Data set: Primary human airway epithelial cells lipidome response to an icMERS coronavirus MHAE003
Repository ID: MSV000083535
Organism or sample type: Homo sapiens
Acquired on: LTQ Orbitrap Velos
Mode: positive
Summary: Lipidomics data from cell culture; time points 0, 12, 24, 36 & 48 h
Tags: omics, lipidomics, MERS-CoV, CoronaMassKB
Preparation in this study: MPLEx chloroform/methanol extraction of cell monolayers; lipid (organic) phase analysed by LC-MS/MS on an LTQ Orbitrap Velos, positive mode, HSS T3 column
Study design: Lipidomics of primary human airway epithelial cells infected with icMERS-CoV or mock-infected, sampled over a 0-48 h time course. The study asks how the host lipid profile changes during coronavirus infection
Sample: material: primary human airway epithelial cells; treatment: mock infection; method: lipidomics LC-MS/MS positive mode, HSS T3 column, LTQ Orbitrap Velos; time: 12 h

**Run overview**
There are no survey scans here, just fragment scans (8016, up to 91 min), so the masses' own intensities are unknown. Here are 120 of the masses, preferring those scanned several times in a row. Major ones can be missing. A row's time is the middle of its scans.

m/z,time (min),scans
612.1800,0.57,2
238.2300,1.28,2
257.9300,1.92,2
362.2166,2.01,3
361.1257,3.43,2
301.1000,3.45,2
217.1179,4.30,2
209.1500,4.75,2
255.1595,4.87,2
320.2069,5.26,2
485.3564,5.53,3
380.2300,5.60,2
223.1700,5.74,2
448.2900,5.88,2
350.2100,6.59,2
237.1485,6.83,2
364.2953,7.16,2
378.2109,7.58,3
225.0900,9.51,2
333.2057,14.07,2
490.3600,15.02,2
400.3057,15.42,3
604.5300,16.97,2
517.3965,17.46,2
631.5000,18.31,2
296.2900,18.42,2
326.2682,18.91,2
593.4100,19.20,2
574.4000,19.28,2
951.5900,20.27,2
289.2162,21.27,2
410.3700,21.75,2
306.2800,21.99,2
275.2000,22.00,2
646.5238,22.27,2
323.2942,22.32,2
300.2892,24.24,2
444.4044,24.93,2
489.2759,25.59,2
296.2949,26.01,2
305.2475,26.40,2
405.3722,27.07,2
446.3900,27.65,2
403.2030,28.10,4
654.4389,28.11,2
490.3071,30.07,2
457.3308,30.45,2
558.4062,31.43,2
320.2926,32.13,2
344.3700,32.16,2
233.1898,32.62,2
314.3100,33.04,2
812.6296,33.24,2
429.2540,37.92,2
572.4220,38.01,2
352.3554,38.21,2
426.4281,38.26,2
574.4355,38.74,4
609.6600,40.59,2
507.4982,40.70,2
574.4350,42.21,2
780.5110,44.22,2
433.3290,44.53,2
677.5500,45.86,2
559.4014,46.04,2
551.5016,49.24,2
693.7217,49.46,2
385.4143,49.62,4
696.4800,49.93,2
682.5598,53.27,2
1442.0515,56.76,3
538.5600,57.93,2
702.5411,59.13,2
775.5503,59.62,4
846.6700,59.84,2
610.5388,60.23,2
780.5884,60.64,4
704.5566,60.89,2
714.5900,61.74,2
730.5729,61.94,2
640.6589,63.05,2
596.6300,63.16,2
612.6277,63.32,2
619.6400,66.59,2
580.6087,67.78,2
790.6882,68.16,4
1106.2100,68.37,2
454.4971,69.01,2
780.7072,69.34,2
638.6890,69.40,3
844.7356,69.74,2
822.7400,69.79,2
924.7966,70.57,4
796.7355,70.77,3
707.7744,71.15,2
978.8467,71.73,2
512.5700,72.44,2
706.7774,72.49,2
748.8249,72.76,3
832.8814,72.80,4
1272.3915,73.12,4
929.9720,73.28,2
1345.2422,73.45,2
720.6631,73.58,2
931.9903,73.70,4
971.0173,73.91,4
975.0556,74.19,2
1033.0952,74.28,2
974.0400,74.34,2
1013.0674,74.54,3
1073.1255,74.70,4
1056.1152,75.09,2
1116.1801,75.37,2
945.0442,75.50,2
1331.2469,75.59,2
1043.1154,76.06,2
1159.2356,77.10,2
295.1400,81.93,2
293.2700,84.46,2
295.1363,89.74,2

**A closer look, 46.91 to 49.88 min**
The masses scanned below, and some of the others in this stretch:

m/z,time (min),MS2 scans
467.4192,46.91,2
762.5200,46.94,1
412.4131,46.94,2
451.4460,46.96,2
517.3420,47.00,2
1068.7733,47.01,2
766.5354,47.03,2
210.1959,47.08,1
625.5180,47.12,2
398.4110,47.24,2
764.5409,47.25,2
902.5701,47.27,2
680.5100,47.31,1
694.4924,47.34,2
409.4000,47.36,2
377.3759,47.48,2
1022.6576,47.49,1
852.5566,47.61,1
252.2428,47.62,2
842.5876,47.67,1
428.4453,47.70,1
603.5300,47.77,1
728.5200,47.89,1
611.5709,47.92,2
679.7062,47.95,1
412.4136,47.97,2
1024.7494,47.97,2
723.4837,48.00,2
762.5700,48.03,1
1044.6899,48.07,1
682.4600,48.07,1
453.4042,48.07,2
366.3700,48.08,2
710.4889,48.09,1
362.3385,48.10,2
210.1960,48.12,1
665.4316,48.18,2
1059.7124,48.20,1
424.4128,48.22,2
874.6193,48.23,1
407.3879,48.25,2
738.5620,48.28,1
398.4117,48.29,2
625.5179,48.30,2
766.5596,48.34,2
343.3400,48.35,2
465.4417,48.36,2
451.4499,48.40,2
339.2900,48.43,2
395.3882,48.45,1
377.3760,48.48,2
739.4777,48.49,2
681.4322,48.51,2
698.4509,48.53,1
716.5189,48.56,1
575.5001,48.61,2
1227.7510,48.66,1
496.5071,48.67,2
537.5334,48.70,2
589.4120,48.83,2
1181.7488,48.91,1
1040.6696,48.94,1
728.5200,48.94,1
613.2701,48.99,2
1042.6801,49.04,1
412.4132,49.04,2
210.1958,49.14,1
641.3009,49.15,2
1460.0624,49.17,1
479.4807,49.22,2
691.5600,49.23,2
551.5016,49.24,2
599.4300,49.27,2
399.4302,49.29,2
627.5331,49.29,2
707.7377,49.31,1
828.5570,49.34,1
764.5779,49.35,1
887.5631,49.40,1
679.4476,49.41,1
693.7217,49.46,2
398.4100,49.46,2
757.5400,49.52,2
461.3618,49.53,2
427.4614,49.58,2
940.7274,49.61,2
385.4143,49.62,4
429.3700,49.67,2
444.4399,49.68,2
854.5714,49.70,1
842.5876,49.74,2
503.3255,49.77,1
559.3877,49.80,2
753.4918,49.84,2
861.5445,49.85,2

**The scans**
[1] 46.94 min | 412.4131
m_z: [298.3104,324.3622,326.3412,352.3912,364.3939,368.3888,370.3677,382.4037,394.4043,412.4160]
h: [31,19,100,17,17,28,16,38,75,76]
Ion C26H54NO2+, likely [M+H]+ of C26H53NO2; structure open. (p = 0.82).
Fragment ions:
  412.4160 C26H54NO2+ precursor
  394.4043 C26H52NO+ (loss of H2O)
  382.4037 C25H52NO+ (loss of CH2O)
  370.3677 C23H48NO2+ (loss of C3H6)
  368.3888 C24H50NO+ (loss of C2H4O)
  364.3939 C25H50N+ (loss of CH4O2)
  352.3912 C24H50N+ (loss of C2H4O2)
  326.3412 C21H44NO+ (loss of C5H10O)
  324.3622 C22H46N+ (loss of C4H8O2)
  298.3104 C19H40NO+ (loss of C7H14O)

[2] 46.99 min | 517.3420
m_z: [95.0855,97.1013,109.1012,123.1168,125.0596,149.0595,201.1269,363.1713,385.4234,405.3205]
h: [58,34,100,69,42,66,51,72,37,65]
Fragments with one fitting formula: 123.1168 C9H15+, 109.1012 C8H13+, 97.1013 C7H13+, 95.0855 C7H11+. Formula candidates: C33H45N2O3+ 0.15. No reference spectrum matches.

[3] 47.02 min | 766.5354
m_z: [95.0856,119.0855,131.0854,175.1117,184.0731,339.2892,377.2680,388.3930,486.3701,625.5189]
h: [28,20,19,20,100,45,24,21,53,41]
Ion formula C43H77NO8P+; adduct and structure open. (p = 0.99). Likely class: Glycerophospholipids.
Fragment ions:
  625.5189 C41H69O4+ (loss of C2H8NO4P)
  486.3701 C27H53NO4P+
  388.3930 C27H50N+
  377.2680 C23H37O4+
  339.2892 C21H39O3+
  184.0731 C5H15NO4P+
  175.1117 C12H15O+
  131.0854 C10H11+
  119.0855 C9H11+
  95.0856 C7H11+

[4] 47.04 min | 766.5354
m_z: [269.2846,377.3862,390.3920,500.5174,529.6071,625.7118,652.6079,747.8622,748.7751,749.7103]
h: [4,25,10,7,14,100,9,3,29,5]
Ion formula probably C43H77NO8P+. Much of the strong signal is not assigned to this ion.

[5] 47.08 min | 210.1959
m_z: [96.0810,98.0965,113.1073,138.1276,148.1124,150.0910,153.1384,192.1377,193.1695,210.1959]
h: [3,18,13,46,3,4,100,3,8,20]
Ion C12H24N3+, likely [M+H]+ of C12H23N3; structure open. (p = 0.85).
Fragment ions:
  210.1959 C12H24N3+ precursor
  193.1695 C12H21N2+ (loss of NH3)
  153.1384 C9H17N2+ (loss of C3H7N)
  138.1276 C9H16N+ (loss of C3H8N2)
  113.1073 C6H13N2+ (loss of C6H11N)
  98.0965 C6H12N+ (loss of C6H12N2)

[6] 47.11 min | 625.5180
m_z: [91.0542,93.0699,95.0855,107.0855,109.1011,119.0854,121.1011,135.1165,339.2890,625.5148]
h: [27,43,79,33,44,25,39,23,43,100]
Ion C41H69O4+, likely [M+H-H2O]+ of C41H70O5; structure open. (p = 0.97). Likely class: Glycerolipids.
Fragment ions:
  625.5148 C41H69O4+ precursor
  339.2890 C21H39O3+
  135.1165 C10H15+
  121.1011 C9H13+
  119.0854 C9H11+
  109.1011 C8H13+
  107.0855 C8H11+
  95.0855 C7H11+
  93.0699 C7H9+
  91.0542 C7H7+

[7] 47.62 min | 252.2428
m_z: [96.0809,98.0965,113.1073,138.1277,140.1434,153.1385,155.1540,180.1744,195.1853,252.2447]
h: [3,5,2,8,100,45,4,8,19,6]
Ion C15H30N3+, likely [M+H]+ of C15H29N3; structure open. (p = 0.98).
Fragment ions:
  252.2447 C15H30N3+ precursor
  195.1853 C12H23N2+ (loss of C3H7N)
  180.1744 C12H22N+ (loss of C3H8N2)
  153.1385 C9H17N2+ (loss of C6H13N)
  140.1434 C9H18N+ (loss of C6H12N2)
  138.1277 C9H16N+ (loss of C6H14N2)
  98.0965 C6H12N+ (loss of C9H18N2)

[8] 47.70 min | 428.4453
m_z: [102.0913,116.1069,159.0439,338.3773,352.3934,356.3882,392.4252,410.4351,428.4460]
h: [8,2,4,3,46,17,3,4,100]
Ion formula C27H58NO2+; adduct and structure open. (p = 0.97).
Fragment ions:
  428.4460 C27H58NO2+ precursor
  410.4351 C27H56NO+ (loss of H2O)
  392.4252 C27H54N+ (loss of 2 H2O)
  356.3882 C23H50NO+ (loss of C4H8O)
  352.3934 C24H50N+ (loss of C3H8O2)
  338.3773 C23H48N+ (loss of C4H10O2)
  102.0913 C5H12NO+

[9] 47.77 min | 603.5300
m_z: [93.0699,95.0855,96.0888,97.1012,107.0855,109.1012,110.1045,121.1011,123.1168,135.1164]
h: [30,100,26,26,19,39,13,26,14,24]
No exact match. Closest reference: DG 34:1 ([M+H-H2O]+ 577.5190), shifted by +26.0157 (+C2H2). Ion formula C39H71O4+. The link is tentative.
Fragment ions:
  135.1164 C10H15+
  123.1168 C9H15+
  121.1011 C9H13+
  109.1012 C8H13+
  107.0855 C8H11+
  97.1012 C7H13+
  95.0855 C7H11+
  93.0699 C7H9+

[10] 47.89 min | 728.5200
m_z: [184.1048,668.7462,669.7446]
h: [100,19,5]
Ion formula probably C40H75NO8P+. This scan alone may not settle the call. Much of the strong signal is not assigned to this ion.

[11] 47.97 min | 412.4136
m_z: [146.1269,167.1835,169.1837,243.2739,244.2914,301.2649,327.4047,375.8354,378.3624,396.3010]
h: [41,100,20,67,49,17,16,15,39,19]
Ion formula probably C26H54NO2+. Much of the strong signal is not assigned to this ion.

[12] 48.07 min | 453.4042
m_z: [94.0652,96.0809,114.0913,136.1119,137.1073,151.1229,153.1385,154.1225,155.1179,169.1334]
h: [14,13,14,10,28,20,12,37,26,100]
Ion formula C27H53N2O3+; adduct and structure open. (p = 0.93). Likely class: Fatty Acyls.
Fragment ions:
  169.1334 C9H17N2O+
  155.1179 C8H15N2O+
  154.1225 C9H16NO+
  153.1385 C9H17N2+
  151.1229 C9H15N2+
  137.1073 C8H13N2+
  136.1119 C9H14N+
  114.0913 C6H12NO+
  96.0809 C6H10N+
  94.0652 C6H8N+

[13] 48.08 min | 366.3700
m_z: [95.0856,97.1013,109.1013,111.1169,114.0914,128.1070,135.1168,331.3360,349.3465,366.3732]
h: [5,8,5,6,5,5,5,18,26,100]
Ion C24H48NO+, likely [M+H]+ of C24H47NO; structure open. (p = 0.98). Likely class: Fatty Acyls.
Fragment ions:
  366.3732 C24H48NO+ precursor
  349.3465 C24H45O+ (loss of NH3)
  331.3360 C24H43+ (loss of H2O + NH3)
  135.1168 C10H15+
  128.1070 C7H14NO+
  114.0914 C6H12NO+
  111.1169 C8H15+
  109.1013 C8H13+
  97.1013 C7H13+
  95.0856 C7H11+

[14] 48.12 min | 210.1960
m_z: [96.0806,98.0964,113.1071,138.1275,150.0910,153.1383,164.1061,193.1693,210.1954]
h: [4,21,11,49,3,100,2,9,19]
Ion C12H24N3+, likely [M+H]+ of C12H23N3; structure open. (p = 0.85).
Fragment ions:
  210.1954 C12H24N3+ precursor
  193.1693 C12H21N2+ (loss of NH3)
  153.1383 C9H17N2+ (loss of C3H7N)
  138.1275 C9H16N+ (loss of C3H8N2)
  113.1071 C6H13N2+ (loss of C6H11N)
  98.0964 C6H12N+ (loss of C6H12N2)
  96.0806 C6H10N+ (loss of C6H14N2)

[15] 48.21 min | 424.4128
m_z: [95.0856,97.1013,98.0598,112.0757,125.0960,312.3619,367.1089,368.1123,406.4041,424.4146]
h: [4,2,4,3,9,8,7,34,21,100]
Ion formula probably C27H54NO2+. This scan alone may not settle the call. (p = 0.72).
Fragment ions:
  424.4146 C27H54NO2+ precursor
  406.4041 C27H52NO+ (loss of H2O)
  312.3619 C21H46N+ (loss of C6H8O2)
  125.0960 C8H13O+
  112.0757 C6H10NO+
  98.0598 C5H8NO+
  97.1013 C7H13+
  95.0856 C7H11+

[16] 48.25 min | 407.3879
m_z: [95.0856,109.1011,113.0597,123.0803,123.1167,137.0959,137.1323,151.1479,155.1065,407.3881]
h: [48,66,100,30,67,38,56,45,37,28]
Ion formula C27H51O2+; adduct and structure open. (p = 0.94).
Fragment ions:
  407.3881 C27H51O2+ precursor
  155.1065 C9H15O2+
  151.1479 C11H19+
  137.1323 C10H17+
  137.0959 C9H13O+
  123.1167 C9H15+
  123.0803 C8H11O+
  113.0597 C6H9O2+
  109.1011 C8H13+
  95.0856 C7H11+

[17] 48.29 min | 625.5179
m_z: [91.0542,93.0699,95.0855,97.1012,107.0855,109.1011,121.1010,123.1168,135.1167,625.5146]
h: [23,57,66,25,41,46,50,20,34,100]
Ion formula C41H69O4+; adduct and structure open. (p = 0.98). Likely class: Glycerolipids.
Fragment ions:
  625.5146 C41H69O4+ precursor
  135.1167 C10H15+
  123.1168 C9H15+
  121.1010 C9H13+
  109.1011 C8H13+
  107.0855 C8H11+
  97.1012 C7H13+
  95.0855 C7H11+
  93.0699 C7H9+
  91.0542 C7H7+

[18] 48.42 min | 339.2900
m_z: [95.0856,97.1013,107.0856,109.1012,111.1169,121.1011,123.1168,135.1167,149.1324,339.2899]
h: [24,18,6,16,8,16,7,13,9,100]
Ion formula C21H39O3+; adduct and structure open. (p = 1.00).
Fragment ions:
  339.2899 C21H39O3+ precursor
  149.1324 C11H17+ (loss of C10H22O3)
  135.1167 C10H15+
  123.1168 C9H15+
  121.1011 C9H13+
  111.1169 C8H15+
  109.1012 C8H13+
  107.0856 C8H11+
  97.1013 C7H13+
  95.0856 C7H11+

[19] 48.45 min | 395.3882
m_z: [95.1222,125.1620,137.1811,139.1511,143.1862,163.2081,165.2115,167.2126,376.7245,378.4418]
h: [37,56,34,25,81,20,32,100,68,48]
Ion formula C26H51O2+; adduct and structure open. This scan alone may not settle the call. Much of the strong signal is not assigned to this ion.

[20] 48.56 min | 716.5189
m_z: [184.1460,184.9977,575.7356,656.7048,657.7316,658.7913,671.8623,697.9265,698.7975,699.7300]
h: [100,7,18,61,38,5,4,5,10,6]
Ion formula probably C39H75NO8P+.

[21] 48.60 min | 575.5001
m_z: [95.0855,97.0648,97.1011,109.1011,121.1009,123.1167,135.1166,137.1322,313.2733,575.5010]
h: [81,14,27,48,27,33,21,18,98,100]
Ion C37H67O4+, likely [M+H-H2O]+ of C37H68O5; structure open. (p = 0.92). Likely class: Glycerolipids.
Fragment ions:
  575.5010 C37H67O4+ precursor
  313.2733 C19H37O3+
  137.1322 C10H17+
  135.1166 C10H15+
  123.1167 C9H15+
  121.1009 C9H13+
  109.1011 C8H13+
  97.1011 C7H13+
  97.0648 C6H9O+
  95.0855 C7H11+

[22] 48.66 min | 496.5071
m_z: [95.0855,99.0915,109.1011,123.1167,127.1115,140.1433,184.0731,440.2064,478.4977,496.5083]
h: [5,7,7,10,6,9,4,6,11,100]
Formula only (level 4): C32H65NO2, [M+H]+.
Fragment ions:
  496.5083 C32H66NO2+ precursor
  478.4977 C32H64NO+ (loss of H2O)
  140.1433 C9H18N+
  127.1115 C8H15O+
  123.1167 C9H15+
  109.1011 C8H13+
  95.0855 C7H11+

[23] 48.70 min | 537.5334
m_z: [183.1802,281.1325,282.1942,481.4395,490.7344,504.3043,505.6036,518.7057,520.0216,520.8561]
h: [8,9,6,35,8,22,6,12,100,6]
Ion formula probably C34H69N2O2+. This scan alone may not settle the call. Much of the strong signal is not assigned to this ion.

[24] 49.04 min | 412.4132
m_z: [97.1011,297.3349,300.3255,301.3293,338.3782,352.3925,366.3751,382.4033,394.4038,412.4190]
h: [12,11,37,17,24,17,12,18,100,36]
Ion C26H54NO2+, likely [M+H]+ of C26H53NO2; structure open. (p = 0.93).
Fragment ions:
  412.4190 C26H54NO2+ precursor
  394.4038 C26H52NO+ (loss of H2O)
  382.4033 C25H52NO+ (loss of CH2O)
  366.3751 C24H48NO+ (loss of C2H6O)
  352.3925 C24H50N+ (loss of C2H4O2)
  338.3782 C23H48N+ (loss of C3H6O2)
  300.3255 C19H42NO+ (loss of C7H12O)
  97.1011 C7H13+

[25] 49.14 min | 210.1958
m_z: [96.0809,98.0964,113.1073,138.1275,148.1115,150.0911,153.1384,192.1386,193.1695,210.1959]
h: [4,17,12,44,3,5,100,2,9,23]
Ion C12H24N3+, likely [M+H]+ of C12H23N3; structure open. (p = 0.85).
Fragment ions:
  210.1959 C12H24N3+ precursor
  193.1695 C12H21N2+ (loss of NH3)
  153.1384 C9H17N2+ (loss of C3H7N)
  138.1275 C9H16N+ (loss of C3H8N2)
  113.1073 C6H13N2+ (loss of C6H11N)
  98.0964 C6H12N+ (loss of C6H12N2)
  96.0809 C6H10N+ (loss of C6H14N2)

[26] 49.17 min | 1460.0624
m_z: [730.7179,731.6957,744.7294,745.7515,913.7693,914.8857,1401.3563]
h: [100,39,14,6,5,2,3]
Ion formula C80H153N2O16P2+; adduct and structure open. This ion alone may not settle the call. Much of the strong signal is not assigned to this ion.

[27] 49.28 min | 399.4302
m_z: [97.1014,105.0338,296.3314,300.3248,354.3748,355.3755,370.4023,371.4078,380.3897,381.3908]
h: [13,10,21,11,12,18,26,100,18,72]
Losses from the precursor: C2H7N to 354.3748. Fragments with one fitting formula: 97.1014 C7H13+. No formula scored well. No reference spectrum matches.

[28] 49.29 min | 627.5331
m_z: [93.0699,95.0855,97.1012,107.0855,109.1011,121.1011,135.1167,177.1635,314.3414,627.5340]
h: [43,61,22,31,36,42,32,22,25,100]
Ion C41H71O4+, likely [M+H-H2O]+ of C41H72O5; structure open. (p = 0.99). Likely class: Glycerolipids.
Fragment ions:
  627.5340 C41H71O4+ precursor
  177.1635 C13H21+
  135.1167 C10H15+
  121.1011 C9H13+
  109.1011 C8H13+
  107.0855 C8H11+
  97.1012 C7H13+
  95.0855 C7H11+
  93.0699 C7H9+

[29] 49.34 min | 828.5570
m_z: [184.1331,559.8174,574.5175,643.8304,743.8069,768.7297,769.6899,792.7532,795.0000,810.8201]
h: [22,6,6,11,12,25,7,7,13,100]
Ion formula probably C41H83NO13P+. Much of the strong signal is not assigned to this ion.

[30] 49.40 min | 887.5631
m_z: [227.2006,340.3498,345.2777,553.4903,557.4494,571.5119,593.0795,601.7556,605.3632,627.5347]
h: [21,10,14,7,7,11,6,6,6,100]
Ion C47H84O13P+, likely [M+H]+ of C47H83O13P; structure open. (p = 0.77).
Fragment ions:
  627.5347 C41H71O4+
  605.3632 C27H58O12P+
  571.5119 C38H67O3+
  345.2777 C23H37O2+
  227.2006 C14H27O2+

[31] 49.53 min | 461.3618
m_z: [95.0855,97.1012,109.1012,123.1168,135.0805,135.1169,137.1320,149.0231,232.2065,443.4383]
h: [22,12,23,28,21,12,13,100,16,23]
Ion formula probably C29H49O4+. (p = 0.57).
Ranked candidates for C29H48O4 [M+H]+:
  1-O-decyl 2-O-undecyl benzene-1,2-dicarboxylate, CCCCCCCCCCCOC(=O)c1ccccc1C(=O)OCCCCCCCCCC (0.19)
  not listed (0.81)
Fragment ions:
  149.0231 C8H5O3+
  137.1320 C10H17+
  135.1169 C10H15+
  135.0805 C9H11O+
  123.1168 C9H15+
  109.1012 C8H13+
  97.1012 C7H13+
  95.0855 C7H11+

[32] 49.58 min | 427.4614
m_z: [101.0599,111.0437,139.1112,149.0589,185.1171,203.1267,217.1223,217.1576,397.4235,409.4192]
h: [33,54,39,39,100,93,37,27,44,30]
No formula scored well. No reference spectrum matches.

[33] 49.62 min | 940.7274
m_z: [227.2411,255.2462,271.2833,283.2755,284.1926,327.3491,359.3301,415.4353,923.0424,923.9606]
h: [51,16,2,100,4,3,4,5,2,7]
Ion formula C50H102NO14+; adduct and structure open. This scan alone may not settle the call. Much of the strong signal is not assigned to this ion.

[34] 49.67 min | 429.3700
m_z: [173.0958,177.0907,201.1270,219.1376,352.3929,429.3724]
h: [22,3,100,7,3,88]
Ion formula probably C29H49O2+. (p = 0.68).
Fragment ions:
  429.3724 C29H49O2+ precursor
  219.1376 C14H19O2+
  201.1270 C14H17O+
  173.0958 C12H13O+

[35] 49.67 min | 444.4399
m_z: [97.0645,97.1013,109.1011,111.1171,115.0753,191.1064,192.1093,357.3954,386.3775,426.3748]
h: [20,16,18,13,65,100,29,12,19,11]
Ion formula probably C27H58NO3+. (p = 0.83).
Fragment ions:
  115.0753 C6H11O2+
  111.1171 C8H15+
  109.1011 C8H13+
  97.1013 C7H13+
  97.0645 C6H9O+

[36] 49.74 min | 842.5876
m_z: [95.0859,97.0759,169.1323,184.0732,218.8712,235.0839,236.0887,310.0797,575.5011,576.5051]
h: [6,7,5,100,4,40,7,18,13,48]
Ion formula probably C46H85NO10P+. (p = 0.79). Likely class: Glycerophospholipids.
Fragment ions:
  575.5011 C37H67O4+
  235.0839 C12H13NO4+•
  184.0732 C5H15NO4P+
  95.0859 C7H11+

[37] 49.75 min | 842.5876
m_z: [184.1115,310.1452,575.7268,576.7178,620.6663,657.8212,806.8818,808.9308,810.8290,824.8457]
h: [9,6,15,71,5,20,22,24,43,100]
Ion formula probably C46H85NO10P+. This scan alone may not settle the call. Much of the strong signal is not assigned to this ion.

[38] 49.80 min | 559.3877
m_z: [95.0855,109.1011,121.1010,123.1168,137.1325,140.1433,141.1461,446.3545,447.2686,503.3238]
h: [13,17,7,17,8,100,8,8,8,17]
Losses from the precursor: C4H8 to 503.3238. Fragments with one fitting formula: 140.1433 C9H18N+, 137.1325 C10H17+, 123.1168 C9H15+, 121.1010 C9H13+, 109.1011 C8H13+, 95.0855 C7H11+. Formula candidates: C36H51N2O3+ 0.08. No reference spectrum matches.

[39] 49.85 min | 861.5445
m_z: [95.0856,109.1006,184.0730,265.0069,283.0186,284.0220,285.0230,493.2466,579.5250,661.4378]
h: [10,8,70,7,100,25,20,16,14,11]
Fragments with one fitting formula: 109.1006 C8H13+, 95.0856 C7H11+. No formula scored well. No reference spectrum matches.

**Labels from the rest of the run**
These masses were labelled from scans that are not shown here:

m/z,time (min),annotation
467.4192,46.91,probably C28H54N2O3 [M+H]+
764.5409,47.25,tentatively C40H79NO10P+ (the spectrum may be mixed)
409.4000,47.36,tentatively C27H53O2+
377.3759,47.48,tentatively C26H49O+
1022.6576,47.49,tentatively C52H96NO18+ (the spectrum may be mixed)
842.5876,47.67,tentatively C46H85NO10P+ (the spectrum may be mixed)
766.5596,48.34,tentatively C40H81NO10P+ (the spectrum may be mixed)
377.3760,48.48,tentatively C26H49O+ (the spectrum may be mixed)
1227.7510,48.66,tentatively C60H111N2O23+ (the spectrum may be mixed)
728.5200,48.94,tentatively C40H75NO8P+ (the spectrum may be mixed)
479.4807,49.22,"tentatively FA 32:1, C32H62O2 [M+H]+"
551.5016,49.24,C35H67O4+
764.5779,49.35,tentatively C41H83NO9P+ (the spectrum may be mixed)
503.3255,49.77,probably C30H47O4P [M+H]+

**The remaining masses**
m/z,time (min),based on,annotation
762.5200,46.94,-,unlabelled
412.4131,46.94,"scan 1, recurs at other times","probably C26H53NO2 [M+H]+ (perhaps background, or a peak's tail)"
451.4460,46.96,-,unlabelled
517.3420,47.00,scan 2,unlabelled
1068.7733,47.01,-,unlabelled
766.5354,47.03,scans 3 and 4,C43H77NO8P+
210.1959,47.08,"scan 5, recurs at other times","probably C12H23N3 [M+H]+ (perhaps background, or a peak's tail)"
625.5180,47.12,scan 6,probably C41H70O5 [M+H-H2O]+
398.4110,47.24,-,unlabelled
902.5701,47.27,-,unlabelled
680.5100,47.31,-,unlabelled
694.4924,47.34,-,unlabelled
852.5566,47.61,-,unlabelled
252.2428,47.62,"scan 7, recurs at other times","probably C15H29N3 [M+H]+ (perhaps background, or a peak's tail)"
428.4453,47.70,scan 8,C27H58NO2+
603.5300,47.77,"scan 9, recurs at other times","C39H71O4+ (perhaps background, or a peak's tail)"
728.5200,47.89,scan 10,tentatively C40H75NO8P+ (the spectrum may be mixed)
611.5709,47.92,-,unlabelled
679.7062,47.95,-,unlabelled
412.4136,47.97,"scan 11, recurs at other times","tentatively C26H54NO2+ (the spectrum may be mixed) (perhaps background, or a peak's tail)"
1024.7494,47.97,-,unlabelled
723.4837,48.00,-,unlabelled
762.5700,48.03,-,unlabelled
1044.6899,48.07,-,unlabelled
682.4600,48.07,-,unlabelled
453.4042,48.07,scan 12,C27H53N2O3+
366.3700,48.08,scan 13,probably C24H47NO [M+H]+
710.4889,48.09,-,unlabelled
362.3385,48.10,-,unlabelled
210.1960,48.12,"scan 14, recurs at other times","probably C12H23N3 [M+H]+ (perhaps background, or a peak's tail)"
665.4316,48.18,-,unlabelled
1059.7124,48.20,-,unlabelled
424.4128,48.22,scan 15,tentatively C27H54NO2+
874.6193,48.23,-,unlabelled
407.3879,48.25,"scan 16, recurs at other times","C27H51O2+ (perhaps background, or a peak's tail)"
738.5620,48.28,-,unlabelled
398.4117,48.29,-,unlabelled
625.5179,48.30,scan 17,C41H69O4+
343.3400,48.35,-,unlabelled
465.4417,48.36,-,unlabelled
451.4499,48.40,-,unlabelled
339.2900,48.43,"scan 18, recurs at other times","C21H39O3+ (perhaps background, or a peak's tail)"
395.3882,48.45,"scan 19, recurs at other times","probably C26H51O2+ (the spectrum may be mixed) (perhaps background, or a peak's tail)"
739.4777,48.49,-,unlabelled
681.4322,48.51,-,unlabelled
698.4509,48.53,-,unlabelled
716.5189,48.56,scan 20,tentatively C39H75NO8P+
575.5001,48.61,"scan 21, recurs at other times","probably C37H68O5 [M+H-H2O]+ (perhaps background, or a peak's tail)"
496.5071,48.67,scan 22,probably C32H65NO2 [M+H]+
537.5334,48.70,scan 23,tentatively C34H69N2O2+ (the spectrum may be mixed)
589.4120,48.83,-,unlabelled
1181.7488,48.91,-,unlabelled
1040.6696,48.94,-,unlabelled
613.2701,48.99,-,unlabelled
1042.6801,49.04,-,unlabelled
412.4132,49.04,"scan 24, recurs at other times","probably C26H53NO2 [M+H]+ (perhaps background, or a peak's tail)"
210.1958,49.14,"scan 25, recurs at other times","probably C12H23N3 [M+H]+ (perhaps background, or a peak's tail)"
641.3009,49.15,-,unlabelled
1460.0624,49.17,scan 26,probably C80H153N2O16P2+ (the spectrum may be mixed)
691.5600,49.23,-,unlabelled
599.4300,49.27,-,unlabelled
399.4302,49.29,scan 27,unlabelled
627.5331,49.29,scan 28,probably C41H72O5 [M+H-H2O]+
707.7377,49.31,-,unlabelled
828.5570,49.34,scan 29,tentatively C41H83NO13P+ (the spectrum may be mixed)
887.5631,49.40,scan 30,probably C47H83O13P [M+H]+
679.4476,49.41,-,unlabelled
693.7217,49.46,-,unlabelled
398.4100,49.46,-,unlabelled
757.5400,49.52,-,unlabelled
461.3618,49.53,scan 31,tentatively C29H49O4+
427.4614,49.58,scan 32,unlabelled
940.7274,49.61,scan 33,probably C50H102NO14+ (the spectrum may be mixed)
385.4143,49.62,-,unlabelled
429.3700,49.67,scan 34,tentatively C29H49O2+
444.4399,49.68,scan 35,tentatively C27H58NO3+
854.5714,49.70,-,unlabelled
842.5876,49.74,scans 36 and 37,tentatively C46H85NO10P+
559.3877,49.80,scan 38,unlabelled
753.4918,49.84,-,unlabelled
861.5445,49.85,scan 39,unlabelled